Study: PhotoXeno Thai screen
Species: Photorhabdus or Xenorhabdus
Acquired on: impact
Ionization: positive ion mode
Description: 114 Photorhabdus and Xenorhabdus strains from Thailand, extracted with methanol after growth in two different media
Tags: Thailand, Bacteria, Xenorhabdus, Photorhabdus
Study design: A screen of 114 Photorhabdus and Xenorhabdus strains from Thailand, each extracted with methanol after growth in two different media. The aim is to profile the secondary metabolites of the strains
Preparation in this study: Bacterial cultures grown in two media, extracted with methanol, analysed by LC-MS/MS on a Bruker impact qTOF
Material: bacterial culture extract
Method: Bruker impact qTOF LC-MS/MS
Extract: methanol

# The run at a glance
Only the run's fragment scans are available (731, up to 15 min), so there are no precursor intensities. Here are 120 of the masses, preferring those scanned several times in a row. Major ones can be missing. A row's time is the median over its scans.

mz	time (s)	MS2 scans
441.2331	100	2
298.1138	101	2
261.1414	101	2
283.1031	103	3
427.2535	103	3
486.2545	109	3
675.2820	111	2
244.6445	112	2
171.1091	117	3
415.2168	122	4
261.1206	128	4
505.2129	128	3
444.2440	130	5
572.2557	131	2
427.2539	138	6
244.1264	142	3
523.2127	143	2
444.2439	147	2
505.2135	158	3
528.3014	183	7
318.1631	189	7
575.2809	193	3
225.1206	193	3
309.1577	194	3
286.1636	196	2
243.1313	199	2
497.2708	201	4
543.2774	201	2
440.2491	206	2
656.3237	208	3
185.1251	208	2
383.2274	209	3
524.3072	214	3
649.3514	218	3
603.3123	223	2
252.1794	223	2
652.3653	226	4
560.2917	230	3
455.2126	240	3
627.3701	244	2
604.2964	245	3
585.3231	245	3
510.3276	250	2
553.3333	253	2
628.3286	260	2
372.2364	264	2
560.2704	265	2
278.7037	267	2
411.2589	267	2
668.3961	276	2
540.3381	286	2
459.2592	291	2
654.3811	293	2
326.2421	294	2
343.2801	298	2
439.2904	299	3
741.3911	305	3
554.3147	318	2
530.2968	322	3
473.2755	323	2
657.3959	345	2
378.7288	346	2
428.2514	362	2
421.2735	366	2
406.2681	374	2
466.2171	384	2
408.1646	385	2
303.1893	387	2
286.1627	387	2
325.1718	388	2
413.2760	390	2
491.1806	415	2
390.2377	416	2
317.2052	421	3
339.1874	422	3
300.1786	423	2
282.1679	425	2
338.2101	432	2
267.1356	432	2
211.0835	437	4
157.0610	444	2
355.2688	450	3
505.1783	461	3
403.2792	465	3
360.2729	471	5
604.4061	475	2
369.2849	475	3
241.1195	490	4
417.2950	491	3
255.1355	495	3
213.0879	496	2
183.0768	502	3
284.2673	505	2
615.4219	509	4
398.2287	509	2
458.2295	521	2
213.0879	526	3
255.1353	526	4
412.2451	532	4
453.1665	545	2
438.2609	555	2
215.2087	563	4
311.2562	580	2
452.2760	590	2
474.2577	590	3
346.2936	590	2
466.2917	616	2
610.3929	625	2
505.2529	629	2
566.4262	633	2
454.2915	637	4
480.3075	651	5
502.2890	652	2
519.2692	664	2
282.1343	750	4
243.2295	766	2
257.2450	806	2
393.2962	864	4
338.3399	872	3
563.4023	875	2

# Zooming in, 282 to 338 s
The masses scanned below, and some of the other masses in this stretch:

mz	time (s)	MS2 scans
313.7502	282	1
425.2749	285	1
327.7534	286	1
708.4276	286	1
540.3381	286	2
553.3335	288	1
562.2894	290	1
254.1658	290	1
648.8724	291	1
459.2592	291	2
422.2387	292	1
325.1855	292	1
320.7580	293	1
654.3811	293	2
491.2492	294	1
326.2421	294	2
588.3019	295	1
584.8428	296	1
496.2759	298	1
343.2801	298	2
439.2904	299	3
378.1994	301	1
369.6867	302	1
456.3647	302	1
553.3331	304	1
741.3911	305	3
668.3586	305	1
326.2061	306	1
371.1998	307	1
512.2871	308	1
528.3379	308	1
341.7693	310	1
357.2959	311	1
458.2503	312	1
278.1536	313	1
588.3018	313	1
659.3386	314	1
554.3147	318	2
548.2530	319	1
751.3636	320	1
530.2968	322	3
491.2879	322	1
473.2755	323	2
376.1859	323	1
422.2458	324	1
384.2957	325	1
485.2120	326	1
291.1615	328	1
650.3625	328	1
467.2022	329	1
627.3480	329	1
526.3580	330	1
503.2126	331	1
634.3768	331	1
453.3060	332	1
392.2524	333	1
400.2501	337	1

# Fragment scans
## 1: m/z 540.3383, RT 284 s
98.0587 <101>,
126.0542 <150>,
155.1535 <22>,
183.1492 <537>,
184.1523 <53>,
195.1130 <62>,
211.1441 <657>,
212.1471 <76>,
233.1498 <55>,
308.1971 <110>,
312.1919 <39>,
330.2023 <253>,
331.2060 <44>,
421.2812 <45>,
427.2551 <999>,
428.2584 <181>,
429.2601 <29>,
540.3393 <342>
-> Ion C26H46N5O7+, likely [M+H]+ of C26H45N5O7; structure open. Likely class: Polypeptides.
Fragment ions: 540.3393 = precursor | 308.1971 = C16H26N3O3+ | 211.1441 = C11H19N2O2+ | 195.1130 = C10H15N2O2+ | 183.1492 = C10H19N2O+ | 126.0542 = C6H8NO2+ | 98.0587 = C5H8NO+
Chance of each structure for C26H45N5O7 [M+H]+: CCC(C)C(N)C(=O)N1CCCC1C(=O)N1CCCC1C(=O)NC(CC(C)C)C(=O)NC(C(=O)O)C(C)O (0.46) | CCC(C)C(N)C(=O)N1CCCC1C(=O)N1CCCC1C(=O)NC(C(=O)NC(C(=O)O)C(C)O)C(C)CC (in silico) (0.04) | CC(C)CC(N)C(=O)N1CCCC1C(=O)N1CCCC1C(=O)NC(CC(C)C)C(=O)NC(C(=O)O)C(C)O (in silico) (0.03) | not listed (0.47)

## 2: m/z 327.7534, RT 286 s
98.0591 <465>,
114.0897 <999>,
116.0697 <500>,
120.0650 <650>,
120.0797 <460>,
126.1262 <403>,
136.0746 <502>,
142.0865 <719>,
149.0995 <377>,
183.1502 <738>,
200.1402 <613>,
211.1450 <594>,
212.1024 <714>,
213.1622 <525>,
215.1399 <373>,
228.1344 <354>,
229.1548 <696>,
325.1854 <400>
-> By mass alone: 126.1262 C8H16N+, 116.0697 C5H10NO2+.

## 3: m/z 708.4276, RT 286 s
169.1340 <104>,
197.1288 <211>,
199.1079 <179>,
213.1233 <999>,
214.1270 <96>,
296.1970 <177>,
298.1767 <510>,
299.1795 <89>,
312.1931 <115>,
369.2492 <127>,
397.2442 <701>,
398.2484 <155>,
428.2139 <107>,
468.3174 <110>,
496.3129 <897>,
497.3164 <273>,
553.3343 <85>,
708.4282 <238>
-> Likely CC(C)C(NC(=O)C(NC(=O)C1CCCN1C(=O)C(N)C(C)O)C(C)C)C(=O)NC(C(=O)N1CCCC1C(=O)N1CCCC1C(=O)O)C(C)C or a close isomer (C34H57N7O9, [M+H]+).
Fragment ions: 708.4282 = precursor | 213.1233 = C10H17N2O3+ | 199.1079 = C9H15N2O3+ | 197.1288 = C10H17N2O2+ | 169.1340 = C9H17N2O+

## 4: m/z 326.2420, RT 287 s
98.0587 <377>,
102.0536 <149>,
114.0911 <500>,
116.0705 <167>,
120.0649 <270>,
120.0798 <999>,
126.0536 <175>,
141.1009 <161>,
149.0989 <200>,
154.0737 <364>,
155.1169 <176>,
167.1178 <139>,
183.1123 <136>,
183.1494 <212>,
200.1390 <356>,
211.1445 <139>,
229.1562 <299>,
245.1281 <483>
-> By mass alone: 116.0705 C5H10NO2+, 102.0536 C4H8NO2+.

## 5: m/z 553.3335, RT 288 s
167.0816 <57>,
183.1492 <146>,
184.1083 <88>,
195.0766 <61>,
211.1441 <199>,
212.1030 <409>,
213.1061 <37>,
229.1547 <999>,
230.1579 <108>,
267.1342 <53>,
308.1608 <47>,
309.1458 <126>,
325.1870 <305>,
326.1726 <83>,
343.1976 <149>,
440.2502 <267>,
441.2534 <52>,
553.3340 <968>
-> Ion C26H45N6O7+, likely [M+H]+ of C26H44N6O7; structure open.
Fragment ions: 553.3340 = precursor | 326.1726 = C15H24N3O5+ | 325.1870 = C15H25N4O4+ | 309.1458 = C15H21N2O5+ | 308.1608 = C15H22N3O4+ | 211.1441 = C11H19N2O2+ | 195.0766 = C9H11N2O3+ | 183.1492 = C10H19N2O+ | 167.0816 = C8H11N2O2+

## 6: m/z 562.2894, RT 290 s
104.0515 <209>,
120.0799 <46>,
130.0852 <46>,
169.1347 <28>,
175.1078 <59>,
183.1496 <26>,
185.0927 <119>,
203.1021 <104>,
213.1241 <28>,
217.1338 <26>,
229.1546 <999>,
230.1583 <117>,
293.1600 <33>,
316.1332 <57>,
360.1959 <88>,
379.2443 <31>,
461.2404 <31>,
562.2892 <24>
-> Ion C24H44N5O8S+, likely [M+H]+ of C24H43N5O8S; structure open.
Fragment ions: 562.2892 = precursor | 316.1332 = C13H22N3O4S+ | 229.1546 = C11H21N2O3+ | 203.1021 = C8H15N2O4+ | 185.0927 = C8H13N2O3+ | 175.1078 = C7H15N2O3+ | 130.0852 = C6H12NO2+ | 104.0515 = C4H10NS+

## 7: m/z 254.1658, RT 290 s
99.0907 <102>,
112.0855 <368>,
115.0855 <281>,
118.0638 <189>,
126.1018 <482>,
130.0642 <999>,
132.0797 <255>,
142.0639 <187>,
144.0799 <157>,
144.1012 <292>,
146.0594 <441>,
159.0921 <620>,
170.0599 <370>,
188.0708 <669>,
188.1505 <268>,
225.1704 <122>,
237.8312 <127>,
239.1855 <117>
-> By mass alone: 99.0907 C5H11N2+.

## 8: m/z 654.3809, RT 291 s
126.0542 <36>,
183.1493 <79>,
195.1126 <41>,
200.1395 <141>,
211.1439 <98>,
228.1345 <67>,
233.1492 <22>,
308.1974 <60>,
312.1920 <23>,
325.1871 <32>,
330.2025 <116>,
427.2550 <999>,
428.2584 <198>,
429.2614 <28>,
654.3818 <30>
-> [M+H]+ of C30H51N7O9; a weak lead is CCC(C)C(NC(=O)C(N)CC(N)=O)C(=O)N1CCCC1C(=O)N1CCCC1C(=O)NC(CC(C)C)C(=O)NC(C(=O)O)C(C)O or something close to it.
Fragment ions: 654.3818 = precursor | 211.1439 = C11H19N2O2+ | 195.1126 = C10H15N2O2+ | 183.1493 = C10H19N2O+
Chance of each structure for C30H51N7O9 [M+H]+: CCC(C)C(NC(=O)C(N)CC(N)=O)C(=O)N1CCCC1C(=O)N1CCCC1C(=O)NC(CC(C)C)C(=O)NC(C(=O)O)C(C)O (0.37) | CC(C)CC(NC(=O)C1CCCN1C(=O)C1CCCN1C(=O)C(CC(C)C)NC(=O)C(N)CC(N)=O)C(=O)NC(C(=O)O)C(C)O (0.06) | not listed (0.57)

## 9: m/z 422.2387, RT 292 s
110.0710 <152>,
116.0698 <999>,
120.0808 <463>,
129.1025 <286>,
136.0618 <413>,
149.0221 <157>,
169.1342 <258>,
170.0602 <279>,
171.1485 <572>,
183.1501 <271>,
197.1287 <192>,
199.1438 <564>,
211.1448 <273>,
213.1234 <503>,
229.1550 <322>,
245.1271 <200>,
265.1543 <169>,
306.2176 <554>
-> By mass alone: 169.1342 C9H17N2O+, 116.0698 C5H10NO2+.

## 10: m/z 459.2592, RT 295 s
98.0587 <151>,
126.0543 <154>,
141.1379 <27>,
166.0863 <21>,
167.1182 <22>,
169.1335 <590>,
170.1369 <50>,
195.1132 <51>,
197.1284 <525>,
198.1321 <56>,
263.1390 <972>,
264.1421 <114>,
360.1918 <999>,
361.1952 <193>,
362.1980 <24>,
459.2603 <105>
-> Ion C24H35N4O5+, likely [M+H]+ of C24H34N4O5; structure open.
Fragment ions: 459.2603 = precursor | 360.1918 = C19H26N3O4+ (loss of C5H9NO) | 197.1284 = C10H17N2O2+ | 195.1132 = C10H15N2O2+ | 169.1335 = C9H17N2O+ | 126.0543 = C6H8NO2+ | 98.0587 = C5H8NO+
Chance of each structure for C24H34N4O5 [M+H]+: CC(C)C(N)C(=O)N1CCCC1C(=O)N1CCCC1C(=O)NC(Cc1ccccc1)C(=O)O (in silico) (0.23) | not listed (0.77)

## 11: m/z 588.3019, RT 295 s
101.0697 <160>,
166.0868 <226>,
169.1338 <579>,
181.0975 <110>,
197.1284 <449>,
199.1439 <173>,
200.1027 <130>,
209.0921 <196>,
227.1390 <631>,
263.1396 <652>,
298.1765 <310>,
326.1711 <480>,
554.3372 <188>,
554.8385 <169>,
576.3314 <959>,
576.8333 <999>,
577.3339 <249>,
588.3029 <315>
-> Ion C29H42N5O8+, likely [M+H]+ of C29H41N5O8; structure open. This scan alone may not settle the call.
Fragment ions: 588.3029 = precursor | 209.0921 = C10H13N2O3+ | 200.1027 = C8H14N3O3+ | 199.1439 = C10H19N2O2+ | 197.1284 = C10H17N2O2+ | 181.0975 = C9H13N2O2+ | 169.1338 = C9H17N2O+ | 166.0868 = C9H12NO2+ | 101.0697 = C4H9N2O+

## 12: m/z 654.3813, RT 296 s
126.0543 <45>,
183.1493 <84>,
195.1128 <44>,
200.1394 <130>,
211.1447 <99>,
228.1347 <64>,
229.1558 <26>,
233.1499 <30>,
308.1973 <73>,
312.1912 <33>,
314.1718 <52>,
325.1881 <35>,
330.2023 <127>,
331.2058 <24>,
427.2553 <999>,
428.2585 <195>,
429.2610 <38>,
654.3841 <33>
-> [M+H]+ of C30H51N7O9; a weak lead is CCC(C)C(NC(=O)C(N)CC(N)=O)C(=O)N1CCCC1C(=O)N1CCCC1C(=O)NC(CC(C)C)C(=O)NC(C(=O)O)C(C)O or something close to it.
Fragment ions: 654.3841 = precursor | 200.1394 = C9H18N3O2+ | 195.1128 = C10H15N2O2+ | 183.1493 = C10H19N2O+ | 126.0543 = C6H8NO2+
Chance of each structure for C30H51N7O9 [M+H]+: CCC(C)C(NC(=O)C(N)CC(N)=O)C(=O)N1CCCC1C(=O)N1CCCC1C(=O)NC(CC(C)C)C(=O)NC(C(=O)O)C(C)O (0.37) | CC(C)CC(NC(=O)C1CCCN1C(=O)C1CCCN1C(=O)C(CC(C)C)NC(=O)C(N)CC(N)=O)C(=O)NC(C(=O)O)C(C)O (0.06) | not listed (0.57)

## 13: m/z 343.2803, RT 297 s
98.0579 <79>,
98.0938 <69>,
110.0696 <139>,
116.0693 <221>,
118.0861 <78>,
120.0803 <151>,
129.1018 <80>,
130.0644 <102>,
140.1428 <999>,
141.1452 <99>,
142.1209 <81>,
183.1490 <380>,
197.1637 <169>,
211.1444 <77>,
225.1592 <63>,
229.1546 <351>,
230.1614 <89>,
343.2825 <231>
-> Ion C16H35N6O2+, likely [M+H]+ of C16H34N6O2; structure open.
Fragment ions: 343.2825 = precursor | 230.1614 = C9H20N5O2+ | 225.1592 = C12H21N2O2+ | 211.1444 = C11H19N2O2+ | 197.1637 = C11H21N2O+ | 183.1490 = C10H19N2O+ | 142.1209 = C8H16NO+ | 140.1428 = C9H18N+ | 130.0644 = C9H8N+ | 129.1018 = C6H13N2O+ | 118.0861 = C5H12NO2+ | 116.0693 = C5H10NO2+ | 110.0696 = C5H8N3+

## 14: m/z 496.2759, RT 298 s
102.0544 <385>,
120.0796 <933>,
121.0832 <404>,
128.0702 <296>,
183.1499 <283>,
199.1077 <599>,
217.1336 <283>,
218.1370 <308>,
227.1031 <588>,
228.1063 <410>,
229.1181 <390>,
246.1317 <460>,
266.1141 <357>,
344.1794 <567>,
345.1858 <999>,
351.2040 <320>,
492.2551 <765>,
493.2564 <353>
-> Ion C23H38N5O7+, likely [M+H]+ of C23H37N5O7; structure open. This scan alone may not settle the call.
Fragment ions: 345.1858 = C17H29O7+ | 344.1794 = C15H26N3O6+ | 229.1181 = C10H17N2O4+ | 217.1336 = C13H17N2O+ | 199.1077 = C9H15N2O3+ | 183.1499 = C10H19N2O+ | 128.0702 = C6H10NO2+ | 102.0544 = C4H8NO2+
Chance of each structure for C23H37N5O7 [M+H]+: CCC(C)C(NC(=O)C1CCCN1C(=O)CNC(=O)C1CCC(=O)N1)C(=O)NC(C(=O)O)C(C)C (in silico) (0.12) | CC(C)CC(NC(=O)C1CCCN1C(=O)CNC(=O)C1CCC(=O)N1)C(=O)NC(C(=O)O)C(C)C (in silico) (0.03) | not listed (0.85)

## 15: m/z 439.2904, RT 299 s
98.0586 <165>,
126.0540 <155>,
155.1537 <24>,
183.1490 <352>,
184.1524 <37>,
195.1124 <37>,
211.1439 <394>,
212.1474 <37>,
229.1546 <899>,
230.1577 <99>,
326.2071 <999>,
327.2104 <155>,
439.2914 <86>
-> Ion C22H39N4O5+, likely [M+H]+ of C22H38N4O5; structure open.
Fragment ions: 439.2914 = precursor | 229.1546 = C11H21N2O3+ | 211.1439 = C11H19N2O2+ | 183.1490 = C10H19N2O+ | 126.0540 = C6H8NO2+ | 98.0586 = C5H8NO+
Chance of each structure for C22H38N4O5 [M+H]+: CC(C)CC(N)C(=O)N1CCCC1C(=O)N1CCCC1C(=O)NC(CC(C)C)C(=O)O (0.09) | CCC(C)C(N)C(=O)N1CCCC1C(=O)N1CCCC1C(=O)NC(CC(C)C)C(=O)O (in silico) (0.07) | CCC(C)C(NC(=O)C1CCCN1C(=O)C1CCCN1C(=O)C(N)CC(C)C)C(=O)O (in silico) (0.04) | CCC(C)C(N)C(=O)N1CCCC1C(=O)N1CCCC1C(=O)NC(C(=O)O)C(C)CC (in silico) (0.04) | not listed (0.76)

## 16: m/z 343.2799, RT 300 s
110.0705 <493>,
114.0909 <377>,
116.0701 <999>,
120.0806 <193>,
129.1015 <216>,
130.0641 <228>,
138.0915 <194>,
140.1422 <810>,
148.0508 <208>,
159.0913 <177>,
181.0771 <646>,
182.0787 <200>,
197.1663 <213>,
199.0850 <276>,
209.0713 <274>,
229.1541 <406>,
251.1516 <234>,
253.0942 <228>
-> Best ion formula, uncertain: C16H35N6O2+. This scan alone may not settle the call.
Fragment ions: 159.0913 = C10H11N2+ | 140.1422 = C9H18N+ | 138.0915 = C8H12NO+ | 130.0641 = C9H8N+ | 129.1015 = C6H13N2O+ | 116.0701 = C5H10NO2+ | 114.0909 = C6H12NO+ | 110.0705 = C5H8N3+

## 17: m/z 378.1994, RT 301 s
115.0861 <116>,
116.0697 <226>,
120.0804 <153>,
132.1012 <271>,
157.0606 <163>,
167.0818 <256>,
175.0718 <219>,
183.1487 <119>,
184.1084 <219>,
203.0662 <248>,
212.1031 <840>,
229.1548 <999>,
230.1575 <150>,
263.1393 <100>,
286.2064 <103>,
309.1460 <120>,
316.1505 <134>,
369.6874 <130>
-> Best ion formula, uncertain: C19H28N3O5+. This scan alone may not settle the call.
Fragment ions: 316.1505 = C18H22NO4+ (loss of CH6N2O) | 263.1393 = C14H19N2O3+ | 203.0662 = C7H11N2O5+ | 183.1487 = C10H19N2O+ | 175.0718 = C6H11N2O4+ | 167.0818 = C8H11N2O2+ | 157.0606 = C6H9N2O3+ | 132.1012 = C6H14NO2+ | 116.0697 = C5H10NO2+ | 115.0861 = C5H11N2O+

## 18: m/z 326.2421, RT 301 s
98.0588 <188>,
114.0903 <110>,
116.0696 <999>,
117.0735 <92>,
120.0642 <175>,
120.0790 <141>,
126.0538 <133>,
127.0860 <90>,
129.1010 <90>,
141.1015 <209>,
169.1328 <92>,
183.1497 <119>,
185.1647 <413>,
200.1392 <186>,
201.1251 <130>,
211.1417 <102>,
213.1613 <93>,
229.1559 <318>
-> Candidate ion formulas, none certain: C17H32N3O3+, score 0.30. By mass alone: 120.0642 C4H10NO3+, 116.0696 C5H10NO2+.

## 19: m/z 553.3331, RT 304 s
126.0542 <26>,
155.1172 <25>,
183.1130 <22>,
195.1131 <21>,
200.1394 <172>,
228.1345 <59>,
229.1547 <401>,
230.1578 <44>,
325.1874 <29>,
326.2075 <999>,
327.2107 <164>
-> [M+H]+ of C26H44N6O7; a weak lead is CCC(C)C(NC(=O)C(N)CC(N)=O)C(=O)N1CCCC1C(=O)N1CCCC1C(=O)NC(CC(C)C)C(=O)O or something close to it. Likely class: Polypeptides. This scan alone may not settle the call.
Fragment ions: 200.1394 = C9H18N3O2+

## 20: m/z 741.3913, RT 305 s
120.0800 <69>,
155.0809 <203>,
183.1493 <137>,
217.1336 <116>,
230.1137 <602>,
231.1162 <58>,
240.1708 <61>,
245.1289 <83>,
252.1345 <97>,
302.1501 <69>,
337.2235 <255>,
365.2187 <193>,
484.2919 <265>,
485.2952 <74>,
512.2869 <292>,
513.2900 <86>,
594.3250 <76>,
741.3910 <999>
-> Ion C36H53N8O9+, likely [M+H]+ of C36H52N8O9; structure open.
Fragment ions: 741.3910 = precursor | 217.1336 = C13H17N2O+ | 183.1493 = C10H19N2O+ | 155.0809 = C7H11N2O2+
Chance of each structure for C36H52N8O9 [M+H]+: CCC(C)C(NC(=O)C1CCCN1C(=O)CNC(=O)C1CCCN1C(=O)C(N)Cc1ccccc1)C(=O)N1CCCC1C(=O)NC(CC(N)=O)C(=O)O (0.48) | not listed (0.52)

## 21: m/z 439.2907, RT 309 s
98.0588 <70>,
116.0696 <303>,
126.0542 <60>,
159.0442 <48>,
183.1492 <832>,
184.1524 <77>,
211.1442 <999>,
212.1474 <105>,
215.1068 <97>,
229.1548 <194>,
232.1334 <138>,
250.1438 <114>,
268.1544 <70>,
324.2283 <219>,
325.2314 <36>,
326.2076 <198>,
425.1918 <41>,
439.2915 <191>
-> Ion C22H39N4O5+, likely [M+H]+ of C22H38N4O5; structure open.
Fragment ions: 439.2915 = precursor | 324.2283 = C17H30N3O3+ | 268.1544 = C14H22NO4+ | 250.1438 = C14H20NO3+ | 232.1334 = C14H18NO2+ | 215.1068 = C14H15O2+ | 211.1442 = C11H19N2O2+ | 183.1492 = C10H19N2O+ | 159.0442 = C10H7O2+ | 126.0542 = C6H8NO2+ | 116.0696 = C5H10NO2+ | 98.0588 = C5H8NO+
Chance of each structure for C22H38N4O5 [M+H]+: CC(C)CC(N)C(=O)N1CCCC1C(=O)NC(CC(C)C)C(=O)N1CCCC1C(=O)O (in silico) (0.07) | CCC(C)C(N)C(=O)N1CCCC1C(=O)NC(CC(C)C)C(=O)N1CCCC1C(=O)O (in silico) (0.04) | CCC(C)C(NC(=O)C1CCCN1C(=O)C(N)CC(C)C)C(=O)N1CCCC1C(=O)O (in silico) (0.03) | not listed (0.86)

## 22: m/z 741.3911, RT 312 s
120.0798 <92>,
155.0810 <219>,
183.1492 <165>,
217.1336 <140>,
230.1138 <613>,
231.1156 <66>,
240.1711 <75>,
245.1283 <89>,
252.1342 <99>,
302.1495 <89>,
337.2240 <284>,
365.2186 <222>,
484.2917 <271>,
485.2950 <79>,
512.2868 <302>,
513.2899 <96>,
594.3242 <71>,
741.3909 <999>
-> Ion C36H53N8O9+, likely [M+H]+ of C36H52N8O9; structure open.
Fragment ions: 741.3909 = precursor | 217.1336 = C13H17N2O+ | 183.1492 = C10H19N2O+ | 155.0810 = C7H11N2O2+
Chance of each structure for C36H52N8O9 [M+H]+: CCC(C)C(NC(=O)C1CCCN1C(=O)CNC(=O)C1CCCN1C(=O)C(N)Cc1ccccc1)C(=O)N1CCCC1C(=O)NC(CC(N)=O)C(=O)O (0.48) | not listed (0.52)

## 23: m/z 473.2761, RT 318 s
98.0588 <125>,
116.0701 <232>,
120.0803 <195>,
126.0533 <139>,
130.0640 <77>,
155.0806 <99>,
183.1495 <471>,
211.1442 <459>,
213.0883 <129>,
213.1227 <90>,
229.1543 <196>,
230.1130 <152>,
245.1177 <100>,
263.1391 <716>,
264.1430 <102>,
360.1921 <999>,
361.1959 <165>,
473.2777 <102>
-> Ion C25H37N4O5+, likely [M+H]+ of C25H36N4O5; structure open. Likely class: Polypeptides.
Fragment ions: 473.2777 = precursor | 245.1177 = C15H17O3+ | 230.1130 = C9H16N3O4+ | 229.1543 = C11H21N2O3+ | 213.1227 = C10H17N2O3+ | 211.1442 = C11H19N2O2+ | 183.1495 = C10H19N2O+ | 155.0806 = C7H11N2O2+ | 130.0640 = C9H8N+ | 126.0533 = C6H8NO2+ | 116.0701 = C5H10NO2+ | 98.0588 = C5H8NO+
Chance of each structure for C25H36N4O5 [M+H]+: CCC(C)C(N)C(=O)N1CCCC1C(=O)N1CCCC1C(=O)NC(Cc1ccccc1)C(=O)O (in silico) (0.06) | CC(C)CC(N)C(=O)N1CCCC1C(=O)N1CCCC1C(=O)NC(Cc1ccccc1)C(=O)O (in silico) (0.05) | not listed (0.89)

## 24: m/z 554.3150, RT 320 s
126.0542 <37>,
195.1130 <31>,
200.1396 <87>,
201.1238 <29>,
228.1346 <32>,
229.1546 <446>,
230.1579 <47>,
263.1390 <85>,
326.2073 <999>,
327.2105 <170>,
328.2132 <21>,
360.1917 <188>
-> Ion C26H44N5O8+, likely [M+H]+ of C26H43N5O8; structure open. This scan alone may not settle the call.
Chance of each structure for C26H43N5O8 [M+H]+: CCC(C)C(NC(=O)C1CCCN1C(=O)C1CCCN1C(=O)C(NC(=O)C(N)CC(=O)O)C(C)CC)C(=O)O (in silico) (0.07) | CCC(C)C(NC(=O)C(N)CC(=O)O)C(=O)N1CCCC1C(=O)N1CCCC1C(=O)NC(CC(C)C)C(=O)O (in silico) (0.03) | not listed (0.90)

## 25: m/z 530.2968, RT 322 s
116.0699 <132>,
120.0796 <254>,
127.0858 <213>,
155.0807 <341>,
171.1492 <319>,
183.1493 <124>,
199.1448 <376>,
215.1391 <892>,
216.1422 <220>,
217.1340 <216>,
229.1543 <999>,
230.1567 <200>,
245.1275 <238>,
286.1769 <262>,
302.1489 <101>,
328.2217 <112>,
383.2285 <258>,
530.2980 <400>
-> Ion C27H40N5O6+, likely [M+H]+ of C27H39N5O6; structure open. This scan alone may not settle the call.
Fragment ions: 530.2980 = precursor | 302.1489 = C16H20N3O3+ | 245.1275 = C14H17N2O2+ | 229.1543 = C11H21N2O3+ | 217.1340 = C13H17N2O+ | 215.1391 = C10H19N2O3+ | 183.1493 = C10H19N2O+ | 171.1492 = C9H19N2O+ | 155.0807 = C7H11N2O2+ | 127.0858 = C6H11N2O+ | 116.0699 = C5H10NO2+
Chance of each structure for C27H39N5O6 [M+H]+: CCC(C)C(NC(=O)C1CCCN1C(=O)CNC(=O)C1CCCN1C(=O)C(N)Cc1ccccc1)C(=O)O (0.23) | CC(C)CC(NC(=O)C1CCCN1C(=O)CNC(=O)C1CCCN1C(=O)C(N)Cc1ccccc1)C(=O)O (in silico) (0.05) | not listed (0.72)

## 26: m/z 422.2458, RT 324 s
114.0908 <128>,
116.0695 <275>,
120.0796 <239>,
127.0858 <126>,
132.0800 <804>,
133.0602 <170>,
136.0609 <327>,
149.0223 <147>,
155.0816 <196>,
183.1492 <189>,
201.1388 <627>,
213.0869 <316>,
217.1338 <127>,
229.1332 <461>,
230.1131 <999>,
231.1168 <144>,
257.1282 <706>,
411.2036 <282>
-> By mass alone: 116.0695 C5H10NO2+.

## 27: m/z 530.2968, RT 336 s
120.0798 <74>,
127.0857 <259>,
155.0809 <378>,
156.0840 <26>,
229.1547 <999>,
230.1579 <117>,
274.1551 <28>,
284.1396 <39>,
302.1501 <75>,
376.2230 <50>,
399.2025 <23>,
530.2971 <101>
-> Ion C27H40N5O6+, likely [M+H]+ of C27H39N5O6; structure open. Likely class: Polypeptides.
Fragment ions: 530.2971 = precursor | 302.1501 = C16H20N3O3+ | 155.0809 = C7H11N2O2+ | 127.0857 = C6H11N2O+
Chance of each structure for C27H39N5O6 [M+H]+: CCC(C)C(NC(=O)C1CCCN1C(=O)C(Cc1ccccc1)NC(=O)C1CCCN1C(=O)CN)C(=O)O (0.49) | CC(C)CC(NC(=O)C1CCCN1C(=O)C(Cc1ccccc1)NC(=O)C1CCCN1C(=O)CN)C(=O)O (0.21) | not listed (0.30)

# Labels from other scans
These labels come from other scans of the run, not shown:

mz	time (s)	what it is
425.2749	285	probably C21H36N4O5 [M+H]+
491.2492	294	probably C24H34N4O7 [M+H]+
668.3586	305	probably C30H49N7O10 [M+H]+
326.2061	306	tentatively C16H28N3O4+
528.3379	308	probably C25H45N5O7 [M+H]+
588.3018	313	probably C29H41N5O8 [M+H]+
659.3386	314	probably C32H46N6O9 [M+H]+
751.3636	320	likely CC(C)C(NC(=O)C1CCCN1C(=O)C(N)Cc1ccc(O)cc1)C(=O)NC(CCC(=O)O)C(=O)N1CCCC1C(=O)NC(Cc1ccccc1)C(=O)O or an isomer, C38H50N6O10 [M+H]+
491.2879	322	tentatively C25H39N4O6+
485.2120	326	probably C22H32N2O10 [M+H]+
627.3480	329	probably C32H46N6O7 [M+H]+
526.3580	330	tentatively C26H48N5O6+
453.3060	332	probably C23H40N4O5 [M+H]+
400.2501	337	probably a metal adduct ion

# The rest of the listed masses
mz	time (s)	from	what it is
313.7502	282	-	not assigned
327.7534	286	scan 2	not assigned
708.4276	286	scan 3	likely CC(C)C(NC(=O)C(NC(=O)C1CCCN1C(=O)C(N)C(C)O)C(C)C)C(=O)NC(C(=O)N1CCCC1C(=O)N1CCCC1C(=O)O)C(C)C or an isomer, C34H57N7O9 [M+H]+
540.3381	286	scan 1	probably C26H45N5O7 [M+H]+
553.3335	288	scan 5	probably C26H44N6O7 [M+H]+
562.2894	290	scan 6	probably C24H43N5O8S [M+H]+
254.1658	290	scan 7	not assigned
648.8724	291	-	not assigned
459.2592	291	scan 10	probably C24H34N4O5 [M+H]+
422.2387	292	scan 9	not assigned
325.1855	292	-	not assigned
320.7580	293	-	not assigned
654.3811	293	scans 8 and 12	tentatively CCC(C)C(NC(=O)C(N)CC(N)=O)C(=O)N1CCCC1C(=O)N1CCCC1C(=O)NC(CC(C)C)C(=O)NC(C(=O)O)C(C)O or an isomer, C30H51N7O9 [M+H]+
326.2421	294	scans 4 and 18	not assigned
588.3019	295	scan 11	probably C29H41N5O8 [M+H]+
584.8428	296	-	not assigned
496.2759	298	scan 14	probably C23H37N5O7 [M+H]+
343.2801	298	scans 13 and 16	probably C16H34N6O2 [M+H]+
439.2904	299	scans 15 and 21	probably C22H38N4O5 [M+H]+
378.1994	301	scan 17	tentatively C19H28N3O5+
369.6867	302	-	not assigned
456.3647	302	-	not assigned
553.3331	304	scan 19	tentatively CCC(C)C(NC(=O)C(N)CC(N)=O)C(=O)N1CCCC1C(=O)N1CCCC1C(=O)NC(CC(C)C)C(=O)O or an isomer, C26H44N6O7 [M+H]+
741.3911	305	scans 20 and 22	probably C36H52N8O9 [M+H]+
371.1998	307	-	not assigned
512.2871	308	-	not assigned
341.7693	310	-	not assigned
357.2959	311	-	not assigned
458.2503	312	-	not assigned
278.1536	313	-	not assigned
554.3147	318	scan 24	probably C26H43N5O8 [M+H]+
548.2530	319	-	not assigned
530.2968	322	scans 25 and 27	probably C27H39N5O6 [M+H]+
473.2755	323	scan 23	probably C25H36N4O5 [M+H]+
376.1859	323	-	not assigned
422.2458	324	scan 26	not assigned
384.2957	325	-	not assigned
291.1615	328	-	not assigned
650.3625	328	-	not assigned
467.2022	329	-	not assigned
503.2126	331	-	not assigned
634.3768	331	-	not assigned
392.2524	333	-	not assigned